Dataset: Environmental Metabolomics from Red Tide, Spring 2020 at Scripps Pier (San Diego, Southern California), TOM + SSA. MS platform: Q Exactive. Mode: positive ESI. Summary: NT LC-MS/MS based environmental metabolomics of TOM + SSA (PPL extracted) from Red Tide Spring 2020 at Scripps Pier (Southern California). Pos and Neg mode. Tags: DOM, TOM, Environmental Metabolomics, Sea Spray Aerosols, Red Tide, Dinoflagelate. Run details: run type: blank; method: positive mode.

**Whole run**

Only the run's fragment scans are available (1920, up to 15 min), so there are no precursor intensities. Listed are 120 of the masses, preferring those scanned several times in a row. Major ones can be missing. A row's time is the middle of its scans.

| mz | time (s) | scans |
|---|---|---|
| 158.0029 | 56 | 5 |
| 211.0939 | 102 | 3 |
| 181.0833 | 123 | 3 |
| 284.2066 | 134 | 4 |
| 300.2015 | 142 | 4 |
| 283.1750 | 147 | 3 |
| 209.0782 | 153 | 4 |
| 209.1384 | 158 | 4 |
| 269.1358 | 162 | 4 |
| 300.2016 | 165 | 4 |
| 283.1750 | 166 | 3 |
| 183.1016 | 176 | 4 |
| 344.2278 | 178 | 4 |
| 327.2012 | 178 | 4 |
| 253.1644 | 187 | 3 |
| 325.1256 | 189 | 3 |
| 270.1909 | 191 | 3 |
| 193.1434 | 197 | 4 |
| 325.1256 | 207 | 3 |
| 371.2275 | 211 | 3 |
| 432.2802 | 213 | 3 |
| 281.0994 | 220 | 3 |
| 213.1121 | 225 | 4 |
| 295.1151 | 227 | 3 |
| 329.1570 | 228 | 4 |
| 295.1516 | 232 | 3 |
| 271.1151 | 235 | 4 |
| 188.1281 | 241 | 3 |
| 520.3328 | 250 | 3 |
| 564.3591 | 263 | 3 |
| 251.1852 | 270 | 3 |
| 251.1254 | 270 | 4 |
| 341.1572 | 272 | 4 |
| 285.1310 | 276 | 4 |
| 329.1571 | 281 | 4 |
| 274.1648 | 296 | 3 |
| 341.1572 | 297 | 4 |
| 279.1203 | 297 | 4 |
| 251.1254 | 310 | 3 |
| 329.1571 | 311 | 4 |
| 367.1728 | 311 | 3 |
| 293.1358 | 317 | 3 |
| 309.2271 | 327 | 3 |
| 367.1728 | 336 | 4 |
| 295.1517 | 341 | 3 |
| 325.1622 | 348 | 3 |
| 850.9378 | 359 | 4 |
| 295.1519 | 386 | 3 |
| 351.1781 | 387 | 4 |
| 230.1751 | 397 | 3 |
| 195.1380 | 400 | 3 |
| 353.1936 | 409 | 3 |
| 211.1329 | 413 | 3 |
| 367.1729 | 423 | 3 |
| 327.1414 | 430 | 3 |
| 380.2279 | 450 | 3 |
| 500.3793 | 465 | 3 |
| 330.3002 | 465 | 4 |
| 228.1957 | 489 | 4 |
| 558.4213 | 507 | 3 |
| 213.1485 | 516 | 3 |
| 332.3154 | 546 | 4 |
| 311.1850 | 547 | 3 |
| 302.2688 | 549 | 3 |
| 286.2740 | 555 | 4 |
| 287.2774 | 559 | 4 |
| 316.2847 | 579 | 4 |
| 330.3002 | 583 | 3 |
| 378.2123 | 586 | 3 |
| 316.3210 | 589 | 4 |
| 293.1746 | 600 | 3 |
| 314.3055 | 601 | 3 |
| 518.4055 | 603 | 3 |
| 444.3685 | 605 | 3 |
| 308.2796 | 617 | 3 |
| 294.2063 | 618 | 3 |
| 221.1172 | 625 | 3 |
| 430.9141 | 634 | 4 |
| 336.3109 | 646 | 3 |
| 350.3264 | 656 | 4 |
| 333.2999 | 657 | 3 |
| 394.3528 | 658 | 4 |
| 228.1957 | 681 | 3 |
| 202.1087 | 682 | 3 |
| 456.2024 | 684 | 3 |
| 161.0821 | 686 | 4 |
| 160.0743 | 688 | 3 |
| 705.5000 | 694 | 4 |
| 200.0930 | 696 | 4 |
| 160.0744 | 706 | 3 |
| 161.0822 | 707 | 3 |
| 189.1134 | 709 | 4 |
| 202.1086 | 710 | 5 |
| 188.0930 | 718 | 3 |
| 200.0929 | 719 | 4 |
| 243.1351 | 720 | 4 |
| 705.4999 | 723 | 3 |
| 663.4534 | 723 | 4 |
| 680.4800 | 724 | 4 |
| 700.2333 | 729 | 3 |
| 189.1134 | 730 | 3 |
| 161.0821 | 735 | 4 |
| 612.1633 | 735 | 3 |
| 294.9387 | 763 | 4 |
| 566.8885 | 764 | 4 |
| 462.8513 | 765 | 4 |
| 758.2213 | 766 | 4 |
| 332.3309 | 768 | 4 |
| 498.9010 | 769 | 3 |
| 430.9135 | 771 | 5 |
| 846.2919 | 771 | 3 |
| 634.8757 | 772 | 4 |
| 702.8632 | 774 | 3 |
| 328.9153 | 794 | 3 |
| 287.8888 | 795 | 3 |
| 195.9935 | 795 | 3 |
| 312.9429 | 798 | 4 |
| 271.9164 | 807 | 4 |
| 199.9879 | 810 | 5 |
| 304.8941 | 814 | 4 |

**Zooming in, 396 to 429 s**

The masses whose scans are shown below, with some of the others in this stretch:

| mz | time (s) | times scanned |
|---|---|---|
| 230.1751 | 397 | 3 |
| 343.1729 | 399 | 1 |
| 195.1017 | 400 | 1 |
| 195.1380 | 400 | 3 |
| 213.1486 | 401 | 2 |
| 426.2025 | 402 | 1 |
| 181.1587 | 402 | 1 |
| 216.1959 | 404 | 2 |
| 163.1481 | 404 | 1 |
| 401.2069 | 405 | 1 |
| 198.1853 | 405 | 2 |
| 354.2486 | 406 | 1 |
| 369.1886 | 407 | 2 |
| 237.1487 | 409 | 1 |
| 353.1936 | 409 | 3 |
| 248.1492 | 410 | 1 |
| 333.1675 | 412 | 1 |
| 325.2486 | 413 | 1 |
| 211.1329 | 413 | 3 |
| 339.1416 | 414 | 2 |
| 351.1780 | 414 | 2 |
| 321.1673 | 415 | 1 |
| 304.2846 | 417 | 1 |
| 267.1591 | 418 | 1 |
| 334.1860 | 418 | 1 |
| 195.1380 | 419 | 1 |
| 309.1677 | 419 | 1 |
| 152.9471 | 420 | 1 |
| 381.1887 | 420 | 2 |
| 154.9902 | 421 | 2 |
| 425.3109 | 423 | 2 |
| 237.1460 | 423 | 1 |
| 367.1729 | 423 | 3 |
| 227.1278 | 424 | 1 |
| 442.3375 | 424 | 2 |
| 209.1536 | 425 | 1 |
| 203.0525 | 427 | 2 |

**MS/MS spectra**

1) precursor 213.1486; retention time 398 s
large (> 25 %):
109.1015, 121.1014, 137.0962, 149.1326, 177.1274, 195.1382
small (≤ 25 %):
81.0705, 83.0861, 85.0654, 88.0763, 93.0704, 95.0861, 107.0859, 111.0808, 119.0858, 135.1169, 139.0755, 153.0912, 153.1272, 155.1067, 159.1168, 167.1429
C12H21O3+; most likely C12H20O3 as [M+H]+. No structure assigned. Confidence 0.94.
Peak formulas, by exact mass:
  195.1382 C12H19O2+ (H2O lost)
  177.1274 C12H17O+ (2 H2O lost)
  167.1429 C11H19O+ (CH2O2 lost)
  159.1168 C12H15+ (3 H2O lost)
  155.1067 C9H15O2+ (C3H6O lost)
  153.1272 C10H17O+ (C2H4O2 lost)
  153.0912 C9H13O2+ (C3H8O lost)
  149.1326 C11H17+ (CH2O2 + H2O lost)
  139.0755 C8H11O2+ (C4H10O lost)
  137.0962 C9H13O+ (C3H8O2 lost)
  135.1169 C10H15+ (C2H6O3 lost)
  121.1014 C9H13+ (C3H8O3 lost)
  119.0858 C9H11+
  111.0808 C7H11O+ (C5H10O2 lost)
  109.1015 C8H13+ (C4H8O3 lost)
  107.0859 C8H11+ (C4H10O3 lost)
  95.0861 C7H11+ (C5H10O3 lost)
  93.0704 C7H9+ (C5H12O3 lost)
  85.0654 C5H9O+ (C7H12O2 lost)
  83.0861 C6H11+ (C6H10O3 lost)
  81.0705 C6H9+ (C6H12O3 lost)

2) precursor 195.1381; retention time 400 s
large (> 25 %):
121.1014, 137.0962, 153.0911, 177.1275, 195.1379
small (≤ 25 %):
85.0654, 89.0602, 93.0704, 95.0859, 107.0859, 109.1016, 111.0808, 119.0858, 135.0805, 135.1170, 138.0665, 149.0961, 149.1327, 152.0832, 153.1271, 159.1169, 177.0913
Elutes with scan 1, and together they fit one molecule, C12H20O3, as [M+H]+ there and [M+H-H2O]+ here. That would make the ion C12H19O2+.
Peak formulas, by exact mass:
  195.1379 precursor
  177.1275 C12H17O+ (H2O lost)
  159.1169 C12H15+ (2 H2O lost)
  153.1271 C10H17O+ (C2H2O lost)
  153.0911 C9H13O2+ (C3H6 lost)
  152.0832 C9H12O2+•
  149.1327 C11H17+ (CH2O2 lost)
  149.0961 C10H13O+ (C2H6O lost)
  137.0962 C9H13O+ (C3H6O lost)
  135.1170 C10H15+ (C2H4O2 lost)
  135.0805 C9H11O+ (C3H8O lost)
  121.1014 C9H13+ (C3H6O2 lost)
  119.0858 C9H11+ (C3H8O2 lost)
  111.0808 C7H11O+ (C5H8O lost)
  109.1016 C8H13+ (C4H6O2 lost)
  107.0859 C8H11+ (C4H8O2 lost)
  95.0859 C7H11+ (C5H8O2 lost)
  93.0704 C7H9+ (C5H10O2 lost)
  85.0654 C5H9O+ (C7H10O lost)

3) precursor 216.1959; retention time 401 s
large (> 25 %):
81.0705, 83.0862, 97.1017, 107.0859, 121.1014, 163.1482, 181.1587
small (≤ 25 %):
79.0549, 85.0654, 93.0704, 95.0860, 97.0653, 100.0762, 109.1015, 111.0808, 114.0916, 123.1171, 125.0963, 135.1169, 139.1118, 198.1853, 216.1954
Ion formula C12H26NO2+; adduct and structure open. Confidence 1.00.
Peak formulas, by exact mass:
  216.1954 precursor
  198.1853 C12H24NO+ (H2O lost)
  181.1587 C12H21O+ (H2O + NH3 lost)
  163.1482 C12H19+ (2 H2O + NH3 lost)
  139.1118 C9H15O+
  135.1169 C10H15+
  123.1171 C9H15+
  121.1014 C9H13+
  114.0916 C6H12NO+ (C6H14O lost)
  111.0808 C7H11O+
  109.1015 C8H13+
  107.0859 C8H11+
  100.0762 C5H10NO+ (C7H16O lost)
  97.1017 C7H13+ (C5H13NO2 lost)
  97.0653 C6H9O+
  95.0860 C7H11+
  93.0704 C7H9+
  85.0654 C5H9O+ (C7H17NO lost)
  83.0862 C6H11+ (C6H15NO2 lost)
  81.0705 C6H9+
  79.0549 C6H7+

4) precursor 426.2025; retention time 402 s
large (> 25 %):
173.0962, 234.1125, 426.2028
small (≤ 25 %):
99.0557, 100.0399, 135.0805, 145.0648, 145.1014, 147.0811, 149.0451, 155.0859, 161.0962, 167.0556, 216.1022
Ion formula C23H28N3O5+; adduct and structure open. Confidence 0.97.
Peak formulas, by exact mass:
  426.2028 precursor
  234.1125 C13H16NO3+ (C10H12N2O2 lost)
  216.1022 C13H14NO2+
  173.0962 C12H13O+
  161.0962 C11H13O+
  155.0859 C12H11+
  147.0811 C10H11O+
  145.0648 C10H9O+
  135.0805 C9H11O+
  100.0399 C4H6NO2+
  99.0557 C4H7N2O+

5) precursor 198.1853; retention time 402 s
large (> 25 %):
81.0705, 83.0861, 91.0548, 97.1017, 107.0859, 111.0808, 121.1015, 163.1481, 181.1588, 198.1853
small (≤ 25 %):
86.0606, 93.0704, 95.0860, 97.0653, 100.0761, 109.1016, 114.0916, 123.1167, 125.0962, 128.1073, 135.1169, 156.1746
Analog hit: 3-hydroxylauric acid | CCCCCCCCCC(O)CC(=O)O | [M+H-H2O]+ | delta -0.9840 | +HN -O. 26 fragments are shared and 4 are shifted. Ion formula C12H24NO+. Probably O replaced by NH (such as acid to amide); the site is not known. The scaffold is a hypothesis.
Peak formulas, by exact mass:
  198.1853 precursor
  181.1588 C12H21O+ (NH3 lost)
  163.1481 C12H19+ (H2O + NH3 lost)
  135.1169 C10H15+
  128.1073 C7H14NO+ (C5H10 lost)
  125.0962 C8H13O+ (C4H11N lost)
  123.1167 C9H15+ (C3H9NO lost)
  121.1015 C9H13+
  114.0916 C6H12NO+ (C6H12 lost)
  111.0808 C7H11O+ (C5H13N lost)
  109.1016 C8H13+ (C4H11NO lost)
  107.0859 C8H11+
  100.0761 C5H10NO+ (C7H14 lost)
  97.1017 C7H13+ (C5H11NO lost)
  97.0653 C6H9O+ (C6H15N lost)
  95.0860 C7H11+ (C5H13NO lost)
  93.0704 C7H9+
  86.0606 C4H8NO+ (C8H16 lost)
  83.0861 C6H11+ (C6H13NO lost)
  81.0705 C6H9+ (C6H15NO lost)

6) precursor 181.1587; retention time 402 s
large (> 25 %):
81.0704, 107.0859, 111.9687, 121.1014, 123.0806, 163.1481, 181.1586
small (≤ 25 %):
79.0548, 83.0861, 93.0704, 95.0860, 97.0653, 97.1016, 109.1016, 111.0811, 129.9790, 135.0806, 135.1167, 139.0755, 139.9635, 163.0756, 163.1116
Ion formula C12H21O+; adduct and structure open. Confidence 1.00.
Peak formulas, by exact mass:
  181.1586 precursor
  163.1481 C12H19+ (H2O lost)
  135.1167 C10H15+ (C2H6O lost)
  123.0806 C8H11O+ (C4H10 lost)
  121.1014 C9H13+ (C3H8O lost)
  111.0811 C7H11O+ (C5H10 lost)
  109.1016 C8H13+ (C4H8O lost)
  107.0859 C8H11+ (C4H10O lost)
  97.1016 C7H13+ (C5H8O lost)
  97.0653 C6H9O+ (C6H12 lost)
  95.0860 C7H11+ (C5H10O lost)
  93.0704 C7H9+ (C5H12O lost)
  83.0861 C6H11+ (C6H10O lost)
  81.0704 C6H9+ (C6H12O lost)
  79.0548 C6H7+ (C6H14O lost)

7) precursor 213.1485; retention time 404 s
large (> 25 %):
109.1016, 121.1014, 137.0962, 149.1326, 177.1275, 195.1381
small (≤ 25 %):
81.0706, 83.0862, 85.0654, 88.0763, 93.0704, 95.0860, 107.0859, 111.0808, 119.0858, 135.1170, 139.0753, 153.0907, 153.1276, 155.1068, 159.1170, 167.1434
C12H21O3+; most likely C12H20O3 as [M+H]+. No structure assigned. Confidence 0.94.
Peak formulas, by exact mass:
  195.1381 C12H19O2+ (H2O lost)
  177.1275 C12H17O+ (2 H2O lost)
  167.1434 C11H19O+ (CH2O2 lost)
  159.1170 C12H15+ (3 H2O lost)
  155.1068 C9H15O2+ (C3H6O lost)
  153.1276 C10H17O+ (C2H4O2 lost)
  153.0907 C9H13O2+ (C3H8O lost)
  149.1326 C11H17+ (CH2O2 + H2O lost)
  139.0753 C8H11O2+ (C4H10O lost)
  137.0962 C9H13O+ (C3H8O2 lost)
  135.1170 C10H15+ (C2H6O3 lost)
  121.1014 C9H13+ (C3H8O3 lost)
  119.0858 C9H11+
  111.0808 C7H11O+ (C5H10O2 lost)
  109.1016 C8H13+ (C4H8O3 lost)
  107.0859 C8H11+ (C4H10O3 lost)
  95.0860 C7H11+ (C5H10O3 lost)
  93.0704 C7H9+ (C5H12O3 lost)
  85.0654 C5H9O+ (C7H12O2 lost)
  83.0862 C6H11+ (C6H10O3 lost)
  81.0706 C6H9+ (C6H12O3 lost)

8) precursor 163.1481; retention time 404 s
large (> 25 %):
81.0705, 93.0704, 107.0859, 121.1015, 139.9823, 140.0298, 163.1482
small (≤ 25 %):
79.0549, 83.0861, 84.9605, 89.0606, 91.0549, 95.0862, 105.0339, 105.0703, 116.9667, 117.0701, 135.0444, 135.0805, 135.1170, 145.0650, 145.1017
Ion formula C12H19+; adduct and structure open. Confidence 1.00.
Peak formulas, by exact mass:
  163.1482 precursor
  135.1170 C10H15+ (C2H4 lost)
  121.1015 C9H13+ (C3H6 lost)
  107.0859 C8H11+ (C4H8 lost)
  105.0703 C8H9+ (C4H10 lost)
  95.0862 C7H11+ (C5H8 lost)
  93.0704 C7H9+ (C5H10 lost)
  91.0549 C7H7+ (C5H12 lost)
  83.0861 C6H11+ (C6H8 lost)
  81.0705 C6H9+ (C6H10 lost)
  79.0549 C6H7+ (C6H12 lost)

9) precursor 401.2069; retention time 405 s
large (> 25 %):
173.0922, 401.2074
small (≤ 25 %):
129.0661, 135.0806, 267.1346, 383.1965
C22H29N2O5+; most likely C22H28N2O5 as [M+H]+. No structure assigned. Confidence 0.99. Class: Benzene and substituted derivatives.
Peak formulas, by exact mass:
  401.2074 precursor
  383.1965 C22H27N2O4+ (H2O lost)
  267.1346 C13H19N2O4+ (C9H10O lost)
  173.0922 C7H13N2O3+
  135.0806 C9H11O+
  129.0661 C5H9N2O2+

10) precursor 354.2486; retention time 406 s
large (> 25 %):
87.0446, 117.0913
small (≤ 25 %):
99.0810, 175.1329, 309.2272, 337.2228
C16H36NO7+; most likely C16H32O7 as [M+NH4]+. No structure assigned. Confidence 0.97.
Peak formulas, by exact mass:
  337.2228 C16H33O7+ (NH3 lost)
  309.2272 C15H33O6+ (CH3NO lost)
  175.1329 C9H19O3+ (C7H17NO4 lost)
  117.0913 C6H13O2+
  87.0446 C4H7O2+
Possible structures for C16H32O7 [M+NH4]+ (probability):
  0.08 CC(O)COC(C)COC(C)COC(C)COC(C)COC=O (in silico)
  0.06 O=COCCCOCCCOCCCOCCCOCCCO (in silico)
  0.86 not listed

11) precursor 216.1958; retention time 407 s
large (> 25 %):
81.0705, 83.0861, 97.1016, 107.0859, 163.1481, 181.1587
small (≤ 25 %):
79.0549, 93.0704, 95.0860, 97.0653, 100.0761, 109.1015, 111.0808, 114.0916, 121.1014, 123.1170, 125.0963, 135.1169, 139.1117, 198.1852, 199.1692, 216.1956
Ion formula C12H26NO2+; adduct and structure open. Confidence 1.00.
Peak formulas, by exact mass:
  216.1956 precursor
  199.1692 C12H23O2+ (NH3 lost)
  198.1852 C12H24NO+ (H2O lost)
  181.1587 C12H21O+ (H2O + NH3 lost)
  163.1481 C12H19+ (2 H2O + NH3 lost)
  139.1117 C9H15O+
  135.1169 C10H15+
  123.1170 C9H15+
  121.1014 C9H13+
  114.0916 C6H12NO+ (C6H14O lost)
  111.0808 C7H11O+
  109.1015 C8H13+
  107.0859 C8H11+
  100.0761 C5H10NO+ (C7H16O lost)
  97.1016 C7H13+ (C5H13NO2 lost)
  97.0653 C6H9O+
  95.0860 C7H11+
  93.0704 C7H9+
  83.0861 C6H11+ (C6H15NO2 lost)
  81.0705 C6H9+
  79.0549 C6H7+

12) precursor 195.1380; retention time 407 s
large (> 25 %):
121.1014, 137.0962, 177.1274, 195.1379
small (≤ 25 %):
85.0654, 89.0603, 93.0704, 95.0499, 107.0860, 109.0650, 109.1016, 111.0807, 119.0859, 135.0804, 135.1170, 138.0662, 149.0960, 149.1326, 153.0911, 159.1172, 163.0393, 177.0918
Elutes with scan 1, and together they fit one molecule, C12H20O3, as [M+H]+ there and [M+H-H2O]+ here. The ion is then C12H19O2+.
Peak formulas, by exact mass:
  195.1379 precursor
  177.1274 C12H17O+ (H2O lost)
  159.1172 C12H15+ (2 H2O lost)
  153.0911 C9H13O2+ (C3H6 lost)
  149.1326 C11H17+ (CH2O2 lost)
  149.0960 C10H13O+ (C2H6O lost)
  137.0962 C9H13O+ (C3H6O lost)
  135.1170 C10H15+ (C2H4O2 lost)
  135.0804 C9H11O+ (C3H8O lost)
  121.1014 C9H13+ (C3H6O2 lost)
  119.0859 C9H11+ (C3H8O2 lost)
  111.0807 C7H11O+ (C5H8O lost)
  109.1016 C8H13+ (C4H6O2 lost)
  109.0650 C7H9O+ (C5H10O lost)
  107.0860 C8H11+ (C4H8O2 lost)
  95.0499 C6H7O+ (C6H12O lost)
  93.0704 C7H9+ (C5H10O2 lost)
  85.0654 C5H9O+ (C7H10O lost)

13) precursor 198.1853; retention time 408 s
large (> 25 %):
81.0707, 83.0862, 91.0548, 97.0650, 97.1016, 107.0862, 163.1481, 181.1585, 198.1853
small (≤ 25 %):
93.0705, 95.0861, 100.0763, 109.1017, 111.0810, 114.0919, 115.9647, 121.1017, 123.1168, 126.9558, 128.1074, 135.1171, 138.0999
Ion formula C12H24NO+; adduct and structure open. Confidence 1.00.
Peak formulas, by exact mass:
  198.1853 precursor
  181.1585 C12H21O+ (NH3 lost)
  163.1481 C12H19+ (H2O + NH3 lost)
  135.1171 C10H15+
  128.1074 C7H14NO+ (C5H10 lost)
  123.1168 C9H15+ (C3H9NO lost)
  121.1017 C9H13+
  114.0919 C6H12NO+ (C6H12 lost)
  111.0810 C7H11O+ (C5H13N lost)
  109.1017 C8H13+ (C4H11NO lost)
  107.0862 C8H11+
  100.0763 C5H10NO+ (C7H14 lost)
  97.1016 C7H13+ (C5H11NO lost)
  97.0650 C6H9O+ (C6H15N lost)
  95.0861 C7H11+ (C5H13NO lost)
  93.0705 C7H9+
  91.0548 C7H7+
  83.0862 C6H11+ (C6H13NO lost)
  81.0707 C6H9+ (C6H15NO lost)

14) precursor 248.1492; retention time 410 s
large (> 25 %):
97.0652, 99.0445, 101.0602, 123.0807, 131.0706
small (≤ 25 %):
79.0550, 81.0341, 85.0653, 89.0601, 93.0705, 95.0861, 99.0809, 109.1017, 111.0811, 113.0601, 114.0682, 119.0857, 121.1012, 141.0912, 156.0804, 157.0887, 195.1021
C11H22NO5+; most likely C11H18O5 as [M+NH4]+. No structure assigned. Confidence 0.85.
Peak formulas, by exact mass:
  141.0912 C8H13O2+ (C3H9NO3 lost)
  131.0706 C6H11O3+ (C5H11NO2 lost)
  123.0807 C8H11O+
  121.1012 C9H13+
  119.0857 C9H11+
  113.0601 C6H9O2+ (C5H13NO3 lost)
  111.0811 C7H11O+ (C4H11NO4 lost)
  109.1017 C8H13+ (C3H9NO5 lost)
  101.0602 C5H9O2+ (C6H13NO3 lost)
  99.0445 C5H7O2+ (C6H15NO3 lost)
  97.0652 C6H9O+ (C5H13NO4 lost)
  95.0861 C7H11+ (C4H11NO5 lost)
  93.0705 C7H9+
  89.0601 C4H9O2+ (C7H13NO3 lost)
  85.0653 C5H9O+ (C6H13NO4 lost)
  81.0341 C5H5O+
  79.0550 C6H7+

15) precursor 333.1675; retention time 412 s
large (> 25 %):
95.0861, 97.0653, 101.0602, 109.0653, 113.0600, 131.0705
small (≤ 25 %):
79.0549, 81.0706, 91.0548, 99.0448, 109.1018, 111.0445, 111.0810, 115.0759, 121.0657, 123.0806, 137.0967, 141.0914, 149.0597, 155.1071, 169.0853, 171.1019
Tentative composition C17H26NaO5+. This ion alone may not settle the call. Confidence 0.79.
Peak formulas, by exact mass:
  171.1019 C9H15O3+ (C8H11NaO2 lost)
  155.1071 C9H15O2+ (C8H11NaO3 lost)
  149.0597 C9H9O2+ (C8H17NaO3 lost)
  141.0914 C8H13O2+ (C9H13NaO3 lost)
  137.0967 C9H13O+ (C8H13NaO4 lost)
  131.0705 C6H11O3+
  123.0806 C8H11O+
  121.0657 C8H9O+
  115.0759 C6H11O2+
  113.0600 C6H9O2+
  111.0810 C7H11O+
  111.0445 C6H7O2+
  109.1018 C8H13+
  109.0653 C7H9O+
  101.0602 C5H9O2+
  99.0448 C5H7O2+
  97.0653 C6H9O+
  95.0861 C7H11+
  91.0548 C7H7+
  81.0706 C6H9+
  79.0549 C6H7+

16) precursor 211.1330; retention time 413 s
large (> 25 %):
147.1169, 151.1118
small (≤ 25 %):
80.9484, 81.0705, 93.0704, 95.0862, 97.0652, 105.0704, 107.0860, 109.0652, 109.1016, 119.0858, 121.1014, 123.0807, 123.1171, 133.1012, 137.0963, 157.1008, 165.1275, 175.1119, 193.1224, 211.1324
C12H19O3+; most likely C12H18O3 as [M+H]+. No structure assigned. Confidence 0.86.
Peak formulas, by exact mass:
  211.1324 precursor
  193.1224 C12H17O2+ (H2O lost)
  175.1119 C12H15O+ (2 H2O lost)
  165.1275 C11H17O+ (CH2O2 lost)
  157.1008 C12H13+ (3 H2O lost)
  151.1118 C10H15O+ (C2H4O2 lost)
  147.1169 C11H15+ (CH2O2 + H2O lost)
  137.0963 C9H13O+ (C3H6O2 lost)
  133.1012 C10H13+ (C2H6O3 lost)
  123.1171 C9H15+ (C3H4O3 lost)
  123.0807 C8H11O+ (C4H8O2 lost)
  121.1014 C9H13+ (C3H6O3 lost)
  119.0858 C9H11+ (C3H8O3 lost)
  109.1016 C8H13+ (C4H6O3 lost)
  109.0652 C7H9O+ (C5H10O2 lost)
  107.0860 C8H11+ (C4H8O3 lost)
  105.0704 C8H9+ (C4H10O3 lost)
  97.0652 C6H9O+ (C6H10O2 lost)
  95.0862 C7H11+ (C5H8O3 lost)
  93.0704 C7H9+ (C5H10O3 lost)
  81.0705 C6H9+ (C6H10O3 lost)

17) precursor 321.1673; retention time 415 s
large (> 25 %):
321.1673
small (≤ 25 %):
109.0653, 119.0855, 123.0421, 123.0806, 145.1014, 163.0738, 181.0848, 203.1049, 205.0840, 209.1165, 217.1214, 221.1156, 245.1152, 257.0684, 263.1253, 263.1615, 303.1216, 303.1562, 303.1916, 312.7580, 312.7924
C16H26NaO5+; most likely C16H26O5 as [M+Na]+. No structure assigned. Confidence 0.97.
Peak formulas, by exact mass:
  321.1673 precursor
  263.1253 C13H20NaO4+ (C3H6O lost)
  245.1152 C13H18NaO3+ (C3H8O2 lost)
  221.1156 C11H18NaO3+ (C5H8O2 lost)
  205.0840 C10H14NaO3+ (C6H12O2 lost)
  203.1049 C11H16NaO2+ (C5H10O3 lost)
  181.0848 C8H14NaO3+ (C8H12O2 lost)
  163.0738 C8H12NaO2+ (C8H14O3 lost)
  123.0806 C8H11O+ (C8H15NaO4 lost)
  123.0421 C5H8NaO2+ (C11H18O3 lost)
  109.0653 C7H9O+

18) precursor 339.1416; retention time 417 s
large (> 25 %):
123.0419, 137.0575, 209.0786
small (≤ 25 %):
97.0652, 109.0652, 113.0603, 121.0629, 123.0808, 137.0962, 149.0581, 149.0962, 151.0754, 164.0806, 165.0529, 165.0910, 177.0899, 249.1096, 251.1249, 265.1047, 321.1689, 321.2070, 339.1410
C15H24NaO7+; most likely C15H24O7 as [M+Na]+. No structure assigned. Confidence 0.86.
Peak formulas, by exact mass:
  339.1410 precursor
  265.1047 C12H18NaO5+ (C3H6O2 lost)
  249.1096 C12H18NaO4+ (C3H6O3 lost)
  209.0786 C9H14NaO4+ (C6H10O3 lost)
  177.0899 C9H14NaO2+ (C6H10O5 lost)
  165.0910 C10H13O2+ (C5H11NaO5 lost)
  165.0529 C7H10NaO3+ (C8H14O4 lost)
  151.0754 C9H11O2+ (C6H13NaO5 lost)
  149.0962 C10H13O+ (C5H11NaO6 lost)
  149.0581 C7H10NaO2+ (C8H14O5 lost)
  137.0962 C9H13O+
  137.0575 C6H10NaO2+
  123.0808 C8H11O+
  123.0419 C5H8NaO2+
  121.0629 C6H10NaO+
  113.0603 C6H9O2+
  109.0652 C7H9O+
  97.0652 C6H9O+

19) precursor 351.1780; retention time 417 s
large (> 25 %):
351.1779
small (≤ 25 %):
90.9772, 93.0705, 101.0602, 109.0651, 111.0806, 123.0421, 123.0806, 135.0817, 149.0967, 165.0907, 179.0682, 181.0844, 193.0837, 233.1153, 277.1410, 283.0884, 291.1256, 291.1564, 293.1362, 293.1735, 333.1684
Tentative composition C17H28NaO6+. Confidence 0.64.
Peak formulas, by exact mass:
  351.1779 precursor
  333.1684 C17H26NaO5+ (H2O lost)
  293.1735 C15H26NaO4+ (C2H2O2 lost)
  293.1362 C14H22NaO5+ (C3H6O lost)
  277.1410 C14H22NaO4+ (C3H6O2 lost)
  233.1153 C12H18NaO3+ (C5H10O3 lost)
  193.0837 C9H14NaO3+ (C8H14O3 lost)
  181.0844 C8H14NaO3+ (C9H14O3 lost)
  179.0682 C8H12NaO3+ (C9H16O3 lost)
  165.0907 C10H13O2+ (C7H15NaO4 lost)
  149.0967 C10H13O+
  135.0817 C9H11O+
  123.0806 C8H11O+
  123.0421 C5H8NaO2+
  111.0806 C7H11O+
  109.0651 C7H9O+
  101.0602 C5H9O2+
  93.0705 C7H9+

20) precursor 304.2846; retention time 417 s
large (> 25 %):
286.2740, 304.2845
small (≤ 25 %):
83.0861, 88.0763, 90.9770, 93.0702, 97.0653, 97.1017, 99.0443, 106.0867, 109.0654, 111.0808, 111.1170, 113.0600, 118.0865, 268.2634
Ion formula C17H38NO3+; adduct and structure open.

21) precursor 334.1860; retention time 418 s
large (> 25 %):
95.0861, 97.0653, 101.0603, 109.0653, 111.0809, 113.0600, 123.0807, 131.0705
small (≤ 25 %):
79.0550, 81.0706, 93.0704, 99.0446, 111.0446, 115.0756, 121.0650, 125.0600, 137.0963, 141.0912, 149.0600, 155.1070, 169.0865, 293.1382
Elutes with scan 18, and together they fit one molecule, C15H24O7, as [M+Na]+ there and [M+NH4]+ here. So this ion is probably C15H28NO7+.
Peak formulas, by exact mass:
  169.0865 C9H13O3+ (C6H15NO4 lost)
  155.1070 C9H15O2+ (C6H13NO5 lost)
  149.0600 C9H9O2+
  141.0912 C8H13O2+ (C7H15NO5 lost)
  137.0963 C9H13O+ (C6H15NO6 lost)
  131.0705 C6H11O3+
  125.0600 C7H9O2+
  123.0807 C8H11O+
  121.0650 C8H9O+
  115.0756 C6H11O2+
  113.0600 C6H9O2+
  111.0809 C7H11O+
  111.0446 C6H7O2+
  109.0653 C7H9O+
  101.0603 C5H9O2+
  99.0446 C5H7O2+
  97.0653 C6H9O+
  95.0861 C7H11+
  93.0704 C7H9+
  81.0706 C6H9+
  79.0550 C6H7+
Possible structures for C15H24O7 [M+NH4]+ (probability):
  0.11 CC1(C)OCC(C2OC(C)(C)OC2C2OC(C)(C)OC2=O)O1
  0.89 not listed

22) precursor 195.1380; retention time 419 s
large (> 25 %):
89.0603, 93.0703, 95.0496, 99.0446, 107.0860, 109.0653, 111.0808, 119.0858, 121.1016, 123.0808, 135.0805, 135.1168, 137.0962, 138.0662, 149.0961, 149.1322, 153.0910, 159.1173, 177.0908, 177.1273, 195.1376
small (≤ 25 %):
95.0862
Ion formula C12H19O2+; adduct and structure open. Confidence 1.00.
Peak formulas, by exact mass:
  195.1376 precursor
  177.1273 C12H17O+ (H2O lost)
  159.1173 C12H15+ (2 H2O lost)
  153.0910 C9H13O2+ (C3H6 lost)
  149.1322 C11H17+ (CH2O2 lost)
  149.0961 C10H13O+ (C2H6O lost)
  137.0962 C9H13O+ (C3H6O lost)
  135.1168 C10H15+ (C2H4O2 lost)
  135.0805 C9H11O+ (C3H8O lost)
  123.0808 C8H11O+ (C4H8O lost)
  121.1016 C9H13+ (C3H6O2 lost)
  119.0858 C9H11+ (C3H8O2 lost)
  111.0808 C7H11O+ (C5H8O lost)
  109.0653 C7H9O+ (C5H10O lost)
  107.0860 C8H11+ (C4H8O2 lost)
  99.0446 C5H7O2+ (C7H12 lost)
  95.0862 C7H11+ (C5H8O2 lost)
  95.0496 C6H7O+ (C6H12O lost)
  93.0703 C7H9+ (C5H10O2 lost)

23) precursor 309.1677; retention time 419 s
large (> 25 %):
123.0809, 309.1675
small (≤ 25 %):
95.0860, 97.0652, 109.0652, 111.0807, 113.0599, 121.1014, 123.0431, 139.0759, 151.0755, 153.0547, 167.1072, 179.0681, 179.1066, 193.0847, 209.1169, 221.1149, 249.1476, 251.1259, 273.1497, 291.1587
Ion formula C15H26NaO5+; adduct and structure open. This ion alone may not settle the call. Confidence 0.91.
Peak formulas, by exact mass:
  309.1675 precursor
  291.1587 C15H24NaO4+ (H2O lost)
  251.1259 C12H20NaO4+ (C3H6O lost)
  249.1476 C13H22NaO3+ (C2H4O2 lost)
  221.1149 C11H18NaO3+ (C4H8O2 lost)
  193.0847 C9H14NaO3+ (C6H12O2 lost)
  179.1066 C11H15O2+
  179.0681 C8H12NaO3+ (C7H14O2 lost)
  167.1072 C10H15O2+ (C5H11NaO3 lost)
  153.0547 C8H9O3+
  151.0755 C9H11O2+
  139.0759 C8H11O2+ (C7H15NaO3 lost)
  123.0809 C8H11O+ (C7H15NaO4 lost)
  123.0431 C5H8NaO2+ (C10H18O3 lost)
  121.1014 C9H13+ (C6H13NaO5 lost)
  113.0599 C6H9O2+ (C9H17NaO3 lost)
  111.0807 C7H11O+ (C8H15NaO4 lost)
  109.0652 C7H9O+
  97.0652 C6H9O+
  95.0860 C7H11+

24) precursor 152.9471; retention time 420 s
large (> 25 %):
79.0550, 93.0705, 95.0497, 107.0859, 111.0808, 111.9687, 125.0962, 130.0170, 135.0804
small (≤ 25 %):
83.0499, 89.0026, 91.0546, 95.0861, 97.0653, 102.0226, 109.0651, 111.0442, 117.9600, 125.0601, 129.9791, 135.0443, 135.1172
No confident formula. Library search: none.

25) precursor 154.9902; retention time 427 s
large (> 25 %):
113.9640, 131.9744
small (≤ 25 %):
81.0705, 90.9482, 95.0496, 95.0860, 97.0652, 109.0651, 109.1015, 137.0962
Reads as iron adduct ion (FeC4H7N2O+). Confidence 0.92.

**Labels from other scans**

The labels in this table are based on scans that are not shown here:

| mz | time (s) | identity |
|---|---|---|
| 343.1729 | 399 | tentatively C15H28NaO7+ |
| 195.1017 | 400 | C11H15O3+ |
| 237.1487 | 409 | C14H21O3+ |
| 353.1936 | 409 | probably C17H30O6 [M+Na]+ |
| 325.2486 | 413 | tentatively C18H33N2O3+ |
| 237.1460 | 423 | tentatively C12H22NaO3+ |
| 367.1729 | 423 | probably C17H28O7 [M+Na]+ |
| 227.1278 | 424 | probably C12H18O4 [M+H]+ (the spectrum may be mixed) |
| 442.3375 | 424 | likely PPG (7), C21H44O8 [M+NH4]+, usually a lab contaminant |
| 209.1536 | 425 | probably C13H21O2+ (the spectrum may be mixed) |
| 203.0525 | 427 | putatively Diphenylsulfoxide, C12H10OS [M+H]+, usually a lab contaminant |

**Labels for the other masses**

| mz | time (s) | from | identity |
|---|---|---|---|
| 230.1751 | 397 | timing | probably [M+NH4]+ of the molecule that gives 213.1486 (C12H20O3) |
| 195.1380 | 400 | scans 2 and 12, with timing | probably [M+H-H2O]+ of the molecule that gives 213.1486 (C12H20O3) |
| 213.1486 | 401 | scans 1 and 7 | probably C12H20O3 [M+H]+ |
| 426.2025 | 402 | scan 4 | C23H28N3O5+ |
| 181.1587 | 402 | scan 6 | C12H21O+ |
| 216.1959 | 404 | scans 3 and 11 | C12H26NO2+ |
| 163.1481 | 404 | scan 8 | C12H19+ |
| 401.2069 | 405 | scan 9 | probably C22H28N2O5 [M+H]+ |
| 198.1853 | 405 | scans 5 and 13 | C12H24NO+ |
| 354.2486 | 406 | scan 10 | probably C16H32O7 [M+NH4]+ |
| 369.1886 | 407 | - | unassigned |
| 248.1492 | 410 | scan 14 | probably C11H18O5 [M+NH4]+ |
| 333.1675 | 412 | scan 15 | tentatively C17H26NaO5+ |
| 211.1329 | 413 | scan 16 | probably C12H18O3 [M+H]+ |
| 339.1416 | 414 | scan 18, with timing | probably [M+Na]+ of the molecule that gives 334.1860 (C15H24O7) |
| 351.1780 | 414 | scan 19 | tentatively C17H28NaO6+ |
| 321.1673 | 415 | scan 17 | probably C16H26O5 [M+Na]+ |
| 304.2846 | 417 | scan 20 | probably C17H38NO3+ |
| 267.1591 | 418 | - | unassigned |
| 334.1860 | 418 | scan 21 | probably C15H24O7 [M+NH4]+ |
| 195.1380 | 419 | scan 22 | C12H19O2+ |
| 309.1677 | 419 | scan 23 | probably C15H26NaO5+ |
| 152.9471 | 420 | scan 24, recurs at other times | unassigned (perhaps background, or a peak's tail) |
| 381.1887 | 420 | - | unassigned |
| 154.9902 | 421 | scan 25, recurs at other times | probably an iron adduct ion (perhaps background, or a peak's tail) |
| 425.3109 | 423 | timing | probably [M+H]+ of the molecule that gives 442.3375 (likely PPG (7)), usually a lab contaminant |

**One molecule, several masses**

- At 401 s, 3 masses probably come from one molecule, C12H20O3: 213.1486 [M+H]+, 230.1751 [M+NH4]+ and 195.1380 [M+H-H2O]+.
- At 418 s, 2 masses probably come from one molecule, C15H24O7: 334.1860 [M+NH4]+ and 339.1416 [M+Na]+.
- At 424 s, 2 masses probably come from one molecule, likely PPG (7) (C21H44O8), usually a lab contaminant: 442.3375 [M+NH4]+ and 425.3109 [M+H]+.